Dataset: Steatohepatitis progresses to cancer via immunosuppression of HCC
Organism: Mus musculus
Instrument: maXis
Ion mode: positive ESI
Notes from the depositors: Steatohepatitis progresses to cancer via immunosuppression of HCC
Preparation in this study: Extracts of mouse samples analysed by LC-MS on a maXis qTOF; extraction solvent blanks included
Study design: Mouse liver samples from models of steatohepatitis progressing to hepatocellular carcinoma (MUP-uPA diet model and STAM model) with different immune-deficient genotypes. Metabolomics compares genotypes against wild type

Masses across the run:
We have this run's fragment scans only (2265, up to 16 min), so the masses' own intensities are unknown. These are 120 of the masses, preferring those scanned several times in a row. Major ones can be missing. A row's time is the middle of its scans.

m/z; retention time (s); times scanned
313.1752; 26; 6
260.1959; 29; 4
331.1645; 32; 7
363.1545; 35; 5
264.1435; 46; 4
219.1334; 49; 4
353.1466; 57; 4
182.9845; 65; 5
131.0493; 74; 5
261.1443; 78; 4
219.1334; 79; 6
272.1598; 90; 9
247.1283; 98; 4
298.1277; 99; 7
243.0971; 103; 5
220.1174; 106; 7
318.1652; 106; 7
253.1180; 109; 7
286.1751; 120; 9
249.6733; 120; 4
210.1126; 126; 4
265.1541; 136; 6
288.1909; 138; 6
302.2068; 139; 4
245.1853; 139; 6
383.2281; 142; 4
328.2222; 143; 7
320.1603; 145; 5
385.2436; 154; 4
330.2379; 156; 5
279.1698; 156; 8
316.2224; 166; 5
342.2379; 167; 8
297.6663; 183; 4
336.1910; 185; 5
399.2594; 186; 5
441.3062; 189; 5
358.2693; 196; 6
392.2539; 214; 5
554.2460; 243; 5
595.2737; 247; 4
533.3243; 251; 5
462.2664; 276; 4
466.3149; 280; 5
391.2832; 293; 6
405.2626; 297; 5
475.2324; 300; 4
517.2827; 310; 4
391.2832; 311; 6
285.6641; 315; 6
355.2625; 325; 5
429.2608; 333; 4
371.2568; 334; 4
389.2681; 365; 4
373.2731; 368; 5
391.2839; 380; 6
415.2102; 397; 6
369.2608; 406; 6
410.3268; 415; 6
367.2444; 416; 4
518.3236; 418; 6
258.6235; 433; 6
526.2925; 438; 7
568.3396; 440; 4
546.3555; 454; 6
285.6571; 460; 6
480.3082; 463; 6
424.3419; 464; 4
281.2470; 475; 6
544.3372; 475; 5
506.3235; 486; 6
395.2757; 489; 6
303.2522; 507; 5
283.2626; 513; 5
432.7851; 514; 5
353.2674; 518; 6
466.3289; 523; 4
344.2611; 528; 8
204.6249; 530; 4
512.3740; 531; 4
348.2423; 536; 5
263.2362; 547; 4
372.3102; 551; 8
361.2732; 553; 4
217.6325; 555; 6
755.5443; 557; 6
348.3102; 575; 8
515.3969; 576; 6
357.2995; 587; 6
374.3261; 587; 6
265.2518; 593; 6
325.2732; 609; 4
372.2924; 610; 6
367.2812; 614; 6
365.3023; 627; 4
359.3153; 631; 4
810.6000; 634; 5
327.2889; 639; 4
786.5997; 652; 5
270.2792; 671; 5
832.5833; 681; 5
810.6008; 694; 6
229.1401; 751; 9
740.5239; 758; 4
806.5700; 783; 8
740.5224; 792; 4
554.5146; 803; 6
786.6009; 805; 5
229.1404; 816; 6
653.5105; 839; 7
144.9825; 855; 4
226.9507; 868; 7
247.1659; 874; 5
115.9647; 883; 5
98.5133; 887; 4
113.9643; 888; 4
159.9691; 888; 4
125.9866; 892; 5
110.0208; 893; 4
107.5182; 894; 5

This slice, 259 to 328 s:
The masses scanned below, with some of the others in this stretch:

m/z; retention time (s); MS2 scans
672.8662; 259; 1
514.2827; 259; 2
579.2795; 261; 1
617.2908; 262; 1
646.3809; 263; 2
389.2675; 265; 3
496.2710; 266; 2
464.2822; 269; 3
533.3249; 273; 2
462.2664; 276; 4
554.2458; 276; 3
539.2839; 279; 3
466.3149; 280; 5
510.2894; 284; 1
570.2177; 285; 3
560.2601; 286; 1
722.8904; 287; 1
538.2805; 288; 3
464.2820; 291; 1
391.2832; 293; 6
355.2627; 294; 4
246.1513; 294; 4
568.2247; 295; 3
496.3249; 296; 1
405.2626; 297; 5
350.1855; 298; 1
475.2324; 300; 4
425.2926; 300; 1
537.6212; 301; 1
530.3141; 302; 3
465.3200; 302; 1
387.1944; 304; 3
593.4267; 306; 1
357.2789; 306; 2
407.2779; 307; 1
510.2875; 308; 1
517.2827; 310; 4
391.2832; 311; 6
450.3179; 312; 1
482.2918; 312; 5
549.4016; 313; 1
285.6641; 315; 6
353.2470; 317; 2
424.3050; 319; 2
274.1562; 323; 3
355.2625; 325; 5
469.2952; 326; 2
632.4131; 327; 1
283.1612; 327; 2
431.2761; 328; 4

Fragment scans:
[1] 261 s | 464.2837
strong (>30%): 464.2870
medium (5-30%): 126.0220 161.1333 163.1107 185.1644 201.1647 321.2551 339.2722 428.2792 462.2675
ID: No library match. No formula scored well. Small ions: 161.1333 C12H17+.

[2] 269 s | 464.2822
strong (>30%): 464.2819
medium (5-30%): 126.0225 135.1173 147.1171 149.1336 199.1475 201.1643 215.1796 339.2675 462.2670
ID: Ion formula C26H42NO4S+; adduct and structure open. Class: Steroids and steroid derivatives.
Peak assignments:
  126.0225: C2H8NO3S+
  135.1173: C10H15+
  147.1171: C11H15+
  149.1336: C11H17+
  199.1475: C15H19+
  201.1643: C15H21+
  215.1796: C16H23+
  339.2675: C24H35O+
  464.2819: precursor

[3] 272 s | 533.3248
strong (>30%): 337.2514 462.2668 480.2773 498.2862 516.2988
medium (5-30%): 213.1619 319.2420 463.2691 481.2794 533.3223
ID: Likely Taurocholic acid, CC(CCC(=O)NCCS(=O)(=O)O)C1CCC2C3C(O)CC4CC(O)CCC4(C)C3CC(O)C12C or a close isomer (C26H45NO7S, [M+NH4]+).
Possible structures for C26H45NO7S [M+NH4]+ (probability):
  Taurocholic acid, CC(CCC(=O)NCCS(=O)(=O)O)C1CCC2C3C(O)CC4CC(O)CCC4(C)C3CC(O)C12C: 0.43
  CC(CCC(=O)NCCS(=O)(=O)O)C1CCC2C3(O)CCC4CC(O)CCC4(C)C3CC(O)C12C: 0.09
  CC(CCC(=O)NCCS(=O)(=O)O)C1CCC2C3C(O)CC4CC(O)CCC4(C)C3(O)CCC12C: 0.05
  CC1CC(O)CC2CC(O)C3C(CC(O)C4(C)C(C(C)CCC(=O)NCCS(=O)(=O)O)CCC34)C12: 0.05
  CC(CCC(=O)NCCS(=O)(=O)O)C1C(O)CC2C3C(O)CC4CC(O)CCC4(C)C3CCC21C: 0.04
  not listed: 0.34
Peak assignments:
  337.2514: C16H37N2O3S+
  462.2668: C26H40NO4S+
  480.2773: C26H42NO5S+
  516.2988: C26H46NO7S+
  533.3223: precursor

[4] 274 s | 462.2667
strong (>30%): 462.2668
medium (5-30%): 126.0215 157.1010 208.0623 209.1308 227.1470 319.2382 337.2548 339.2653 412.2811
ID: Ion formula C26H40NO4S+; adduct and structure open.

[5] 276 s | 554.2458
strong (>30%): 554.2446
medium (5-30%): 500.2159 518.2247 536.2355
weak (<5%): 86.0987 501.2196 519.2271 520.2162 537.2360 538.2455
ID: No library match. No formula scored well. Neutral losses: H2O to 536.2355, 2 H2O to 518.2247, 3 H2O to 500.2159.

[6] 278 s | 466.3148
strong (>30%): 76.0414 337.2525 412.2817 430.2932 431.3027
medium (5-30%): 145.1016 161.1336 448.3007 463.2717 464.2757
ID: Ion formula C26H44NO6+; adduct and structure open. A better scan would help confirm this.

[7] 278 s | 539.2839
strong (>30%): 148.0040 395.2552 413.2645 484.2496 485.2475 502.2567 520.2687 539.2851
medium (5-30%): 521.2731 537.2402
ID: [M+Na]+ of C26H45NO7S; a weak lead is Taurocholic acid, CC(CCC(=O)NCCS(=O)(=O)O)C1CCC2C3C(O)CC4CC(O)CCC4(C)C3CC(O)C12C or something close to it. What was isolated is the M+1 isotope of that ion.

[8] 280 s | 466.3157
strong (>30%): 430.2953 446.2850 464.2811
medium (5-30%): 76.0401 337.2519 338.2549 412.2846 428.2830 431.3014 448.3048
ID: [M+H]+ of C26H43NO6; a weak lead is glycohyocholic acid, CC(CCC(=O)NCC(=O)O)C1CCC2C3C(O)C(O)C4CC(O)CCC4(C)C3CCC12C or something close to it. Class: Steroids and steroid derivatives.
Peak assignments:
  76.0401: C2H6NO2+
  337.2519: C24H33O+
  338.2549: C16H36NO6+
  412.2846: C26H38NO3+
  430.2953: C26H40NO4+
  448.3048: C26H42NO5+

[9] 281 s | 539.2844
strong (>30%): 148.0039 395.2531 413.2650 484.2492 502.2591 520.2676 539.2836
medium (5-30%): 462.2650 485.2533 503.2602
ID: [M+Na]+ of C26H45NO7S; a weak lead is Taurocholic acid, CC(CCC(=O)NCCS(=O)(=O)O)C1CCC2C3C(O)CC4CC(O)CCC4(C)C3CC(O)C12C or something close to it. What was isolated is the M+1 isotope of that ion.

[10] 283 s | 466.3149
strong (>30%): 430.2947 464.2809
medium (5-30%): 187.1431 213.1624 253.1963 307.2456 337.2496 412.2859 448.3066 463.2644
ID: Ion formula C26H44NO6+; adduct and structure open.

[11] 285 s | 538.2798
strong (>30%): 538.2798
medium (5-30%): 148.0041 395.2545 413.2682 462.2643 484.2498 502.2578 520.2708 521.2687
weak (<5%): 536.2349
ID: Tentative: Taurocholic acid (C26H45NO7S, [M+Na]+), O=S(=O)(O)CCNC(=O)CCC(C)C1CCC2C3C(O)CC4CC(O)CCC4(C)C3CC(O)C12C, or a close isomer.
Peak assignments:
  413.2682: C24H38NaO4+
  462.2643: C24H41NNaO4S+
  520.2708: C26H43NNaO6S+
  538.2798: precursor

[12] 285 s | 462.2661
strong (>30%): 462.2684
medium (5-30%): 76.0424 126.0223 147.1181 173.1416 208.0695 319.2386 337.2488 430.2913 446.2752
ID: Ion formula C26H40NO4S+; adduct and structure open. A better scan would help confirm this.

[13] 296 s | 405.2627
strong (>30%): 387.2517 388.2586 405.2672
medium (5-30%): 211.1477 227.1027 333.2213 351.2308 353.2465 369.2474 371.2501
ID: Ion C24H37O5+, likely [M+H]+ of C24H36O5; structure open.
Possible structures for C24H36O5 [M+H]+ (probability):
  2beta,3beta-Dihydroxy-6-oxo-5alpha-chol-7-en-24-oic acid, CC(CCC(=O)O)C1CCC2C3=CC(=O)C4CC(O)C(O)CC4(C)C3CCC21C: 0.07
  3alpha-Hydroxy-1,7-dioxo-5beta-cholan-24-oic Acid, CC(CCC(=O)O)C1CCC2C3C(=O)CC4CC(O)CC(=O)C4(C)C3CCC12C: 0.05
  6,7-diketolithocholic acid, CC(CCC(=O)O)C1CCC2C3C(=O)C(=O)C4CC(O)CCC4(C)C3CCC12C: 0.03
  not listed: 0.85
Peak assignments:
  211.1477: C16H19+
  333.2213: C24H29O+
  351.2308: C24H31O2+
  387.2517: C24H35O4+
  405.2672: precursor

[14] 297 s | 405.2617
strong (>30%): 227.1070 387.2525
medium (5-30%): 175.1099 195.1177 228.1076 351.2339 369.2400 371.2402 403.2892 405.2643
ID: Best ion formula, uncertain: C24H37O5+.

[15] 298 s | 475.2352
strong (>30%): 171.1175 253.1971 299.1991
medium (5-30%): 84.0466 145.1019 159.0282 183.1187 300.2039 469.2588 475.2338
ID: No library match. No formula scored well. Small ions: 171.1175 C13H15+, 145.1019 C11H13+.

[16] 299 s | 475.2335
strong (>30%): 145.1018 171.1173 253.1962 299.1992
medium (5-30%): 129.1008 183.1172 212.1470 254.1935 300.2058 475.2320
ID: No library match. No formula scored well. Small ions: 171.1173 C13H15+, 145.1018 C11H13+.

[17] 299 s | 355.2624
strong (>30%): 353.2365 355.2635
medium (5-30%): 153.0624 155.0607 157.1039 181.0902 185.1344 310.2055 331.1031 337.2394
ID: Ion formula C24H35O2+; adduct and structure open. A better scan would help confirm this.

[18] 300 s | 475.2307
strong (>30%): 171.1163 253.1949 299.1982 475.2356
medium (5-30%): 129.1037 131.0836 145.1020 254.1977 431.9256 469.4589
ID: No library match. No formula scored well. Neutral losses: C6H8O6 to 299.1982. Small ions: 145.1020 C11H13+.

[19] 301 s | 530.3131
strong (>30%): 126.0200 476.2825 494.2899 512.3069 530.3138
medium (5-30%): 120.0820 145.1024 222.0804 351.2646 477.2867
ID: Best ion formula, uncertain: C27H48NO7S+.

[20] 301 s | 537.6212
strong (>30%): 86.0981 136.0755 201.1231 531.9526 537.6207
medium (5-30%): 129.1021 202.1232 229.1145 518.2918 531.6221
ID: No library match. No formula scored well.

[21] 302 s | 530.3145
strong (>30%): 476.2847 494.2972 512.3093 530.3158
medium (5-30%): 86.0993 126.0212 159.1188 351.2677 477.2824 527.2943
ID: Best ion formula, uncertain: C27H48NO7S+.

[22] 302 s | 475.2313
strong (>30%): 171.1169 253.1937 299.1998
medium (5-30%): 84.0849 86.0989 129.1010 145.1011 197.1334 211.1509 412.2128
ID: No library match. No formula scored well. Neutral losses: C6H8O6 to 299.1998. Small ions: 171.1169 C13H15+, 145.1011 C11H13+.

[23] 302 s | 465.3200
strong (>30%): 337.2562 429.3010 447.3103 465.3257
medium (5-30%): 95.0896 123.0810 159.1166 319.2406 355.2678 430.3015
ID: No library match. No formula scored well. Neutral losses: H2O to 447.3103, 2 H2O to 429.3010. Small ions: 159.1166 C12H15+, 123.0810 C8H11O+.

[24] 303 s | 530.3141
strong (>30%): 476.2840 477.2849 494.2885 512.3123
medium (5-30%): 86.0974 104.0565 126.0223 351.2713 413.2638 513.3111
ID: Ion formula C27H48NO7S+; adduct and structure open.

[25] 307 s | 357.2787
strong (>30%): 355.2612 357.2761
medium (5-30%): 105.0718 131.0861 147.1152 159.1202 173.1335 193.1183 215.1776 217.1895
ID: Ion formula C24H37O2+; adduct and structure open. A better scan would help confirm this.

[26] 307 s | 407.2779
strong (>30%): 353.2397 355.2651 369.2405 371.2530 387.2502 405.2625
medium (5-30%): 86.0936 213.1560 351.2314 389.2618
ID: Ion formula C24H39O5+; adduct and structure open. A better scan would help confirm this.

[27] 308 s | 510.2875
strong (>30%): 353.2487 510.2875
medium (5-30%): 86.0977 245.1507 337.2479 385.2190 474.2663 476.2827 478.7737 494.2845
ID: Best ion formula, uncertain: C27H44NO6S+.

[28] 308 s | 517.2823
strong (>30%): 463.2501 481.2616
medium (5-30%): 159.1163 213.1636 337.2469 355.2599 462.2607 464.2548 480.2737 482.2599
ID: Ion C26H45O8S+, likely [M+H]+ of C26H44O8S; structure open.
Possible structures for C26H44O8S [M+H]+ (probability):
  CC(CCC(=O)OCCS(=O)(=O)O)C1CCC2C3C(O)CC4CC(O)CCC4(C)C3CC(O)C12C: 0.21
  not listed: 0.79
Peak assignments:
  159.1163: C12H15+
  213.1636: C16H21+
  463.2501: C26H39O5S+
  481.2616: C26H41O6S+

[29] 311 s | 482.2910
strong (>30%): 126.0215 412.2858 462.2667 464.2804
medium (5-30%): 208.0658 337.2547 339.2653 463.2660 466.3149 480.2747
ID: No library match. No formula scored well. Neutral losses: H2O to 464.2804.

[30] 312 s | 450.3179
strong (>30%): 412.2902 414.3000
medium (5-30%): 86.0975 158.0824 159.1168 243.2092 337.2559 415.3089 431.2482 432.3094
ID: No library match. No formula scored well. Neutral losses: H2O to 432.3094. Small ions: 159.1168 C12H15+.

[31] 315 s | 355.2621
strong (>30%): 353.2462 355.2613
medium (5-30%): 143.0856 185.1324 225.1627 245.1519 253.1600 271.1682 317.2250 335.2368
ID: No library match. No formula scored well. Small ions: 143.0856 C11H11+.

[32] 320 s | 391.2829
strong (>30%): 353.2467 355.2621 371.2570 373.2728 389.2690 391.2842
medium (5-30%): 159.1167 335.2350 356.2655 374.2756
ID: Ion formula C24H39O4+; adduct and structure open.

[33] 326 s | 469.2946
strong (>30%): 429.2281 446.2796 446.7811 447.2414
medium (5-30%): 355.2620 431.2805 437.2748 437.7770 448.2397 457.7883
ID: Best ion formula, uncertain: C29H41O5+. Possibly formed in the source. Some main peaks are unassigned, so the spectrum may be mixed.

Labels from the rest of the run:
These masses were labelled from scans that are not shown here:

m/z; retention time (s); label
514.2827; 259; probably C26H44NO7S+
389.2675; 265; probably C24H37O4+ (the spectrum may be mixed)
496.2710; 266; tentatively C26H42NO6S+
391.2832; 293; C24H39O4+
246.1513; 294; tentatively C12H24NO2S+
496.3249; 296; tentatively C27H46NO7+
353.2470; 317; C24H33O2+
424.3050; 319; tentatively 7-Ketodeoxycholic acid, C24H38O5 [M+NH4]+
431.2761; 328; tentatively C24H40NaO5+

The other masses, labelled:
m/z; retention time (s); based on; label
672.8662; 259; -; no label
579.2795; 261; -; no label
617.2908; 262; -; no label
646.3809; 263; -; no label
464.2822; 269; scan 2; C26H42NO4S+
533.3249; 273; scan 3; likely Taurocholic acid or an isomer, C26H45NO7S [M+NH4]+
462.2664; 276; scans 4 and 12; probably C26H40NO4S+
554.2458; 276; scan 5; no label
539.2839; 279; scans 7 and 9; perhaps an isotope peak of C26H45NNaO7S+
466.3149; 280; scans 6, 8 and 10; tentatively glycohyocholic acid or an isomer, C26H43NO6 [M+H]+
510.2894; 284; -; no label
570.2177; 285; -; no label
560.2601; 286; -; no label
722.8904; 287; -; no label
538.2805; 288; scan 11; tentatively Taurocholic acid or an isomer, C26H45NO7S [M+Na]+
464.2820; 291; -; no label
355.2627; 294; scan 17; probably C24H35O2+
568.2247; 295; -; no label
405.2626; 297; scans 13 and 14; probably C24H36O5 [M+H]+
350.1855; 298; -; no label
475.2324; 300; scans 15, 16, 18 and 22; no label
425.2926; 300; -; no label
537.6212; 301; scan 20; no label
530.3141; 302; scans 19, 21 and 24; tentatively C27H48NO7S+
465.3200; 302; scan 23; no label
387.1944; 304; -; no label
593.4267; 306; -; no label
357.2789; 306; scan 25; probably C24H37O2+
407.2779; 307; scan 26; probably C24H39O5+
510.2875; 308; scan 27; tentatively C27H44NO6S+
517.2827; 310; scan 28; probably C26H44O8S [M+H]+
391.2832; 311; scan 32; probably C24H39O4+
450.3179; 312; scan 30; no label
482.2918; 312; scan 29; no label
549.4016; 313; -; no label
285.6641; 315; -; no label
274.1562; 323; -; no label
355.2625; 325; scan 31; no label
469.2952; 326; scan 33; tentatively C29H41O5+ (the spectrum may be mixed)
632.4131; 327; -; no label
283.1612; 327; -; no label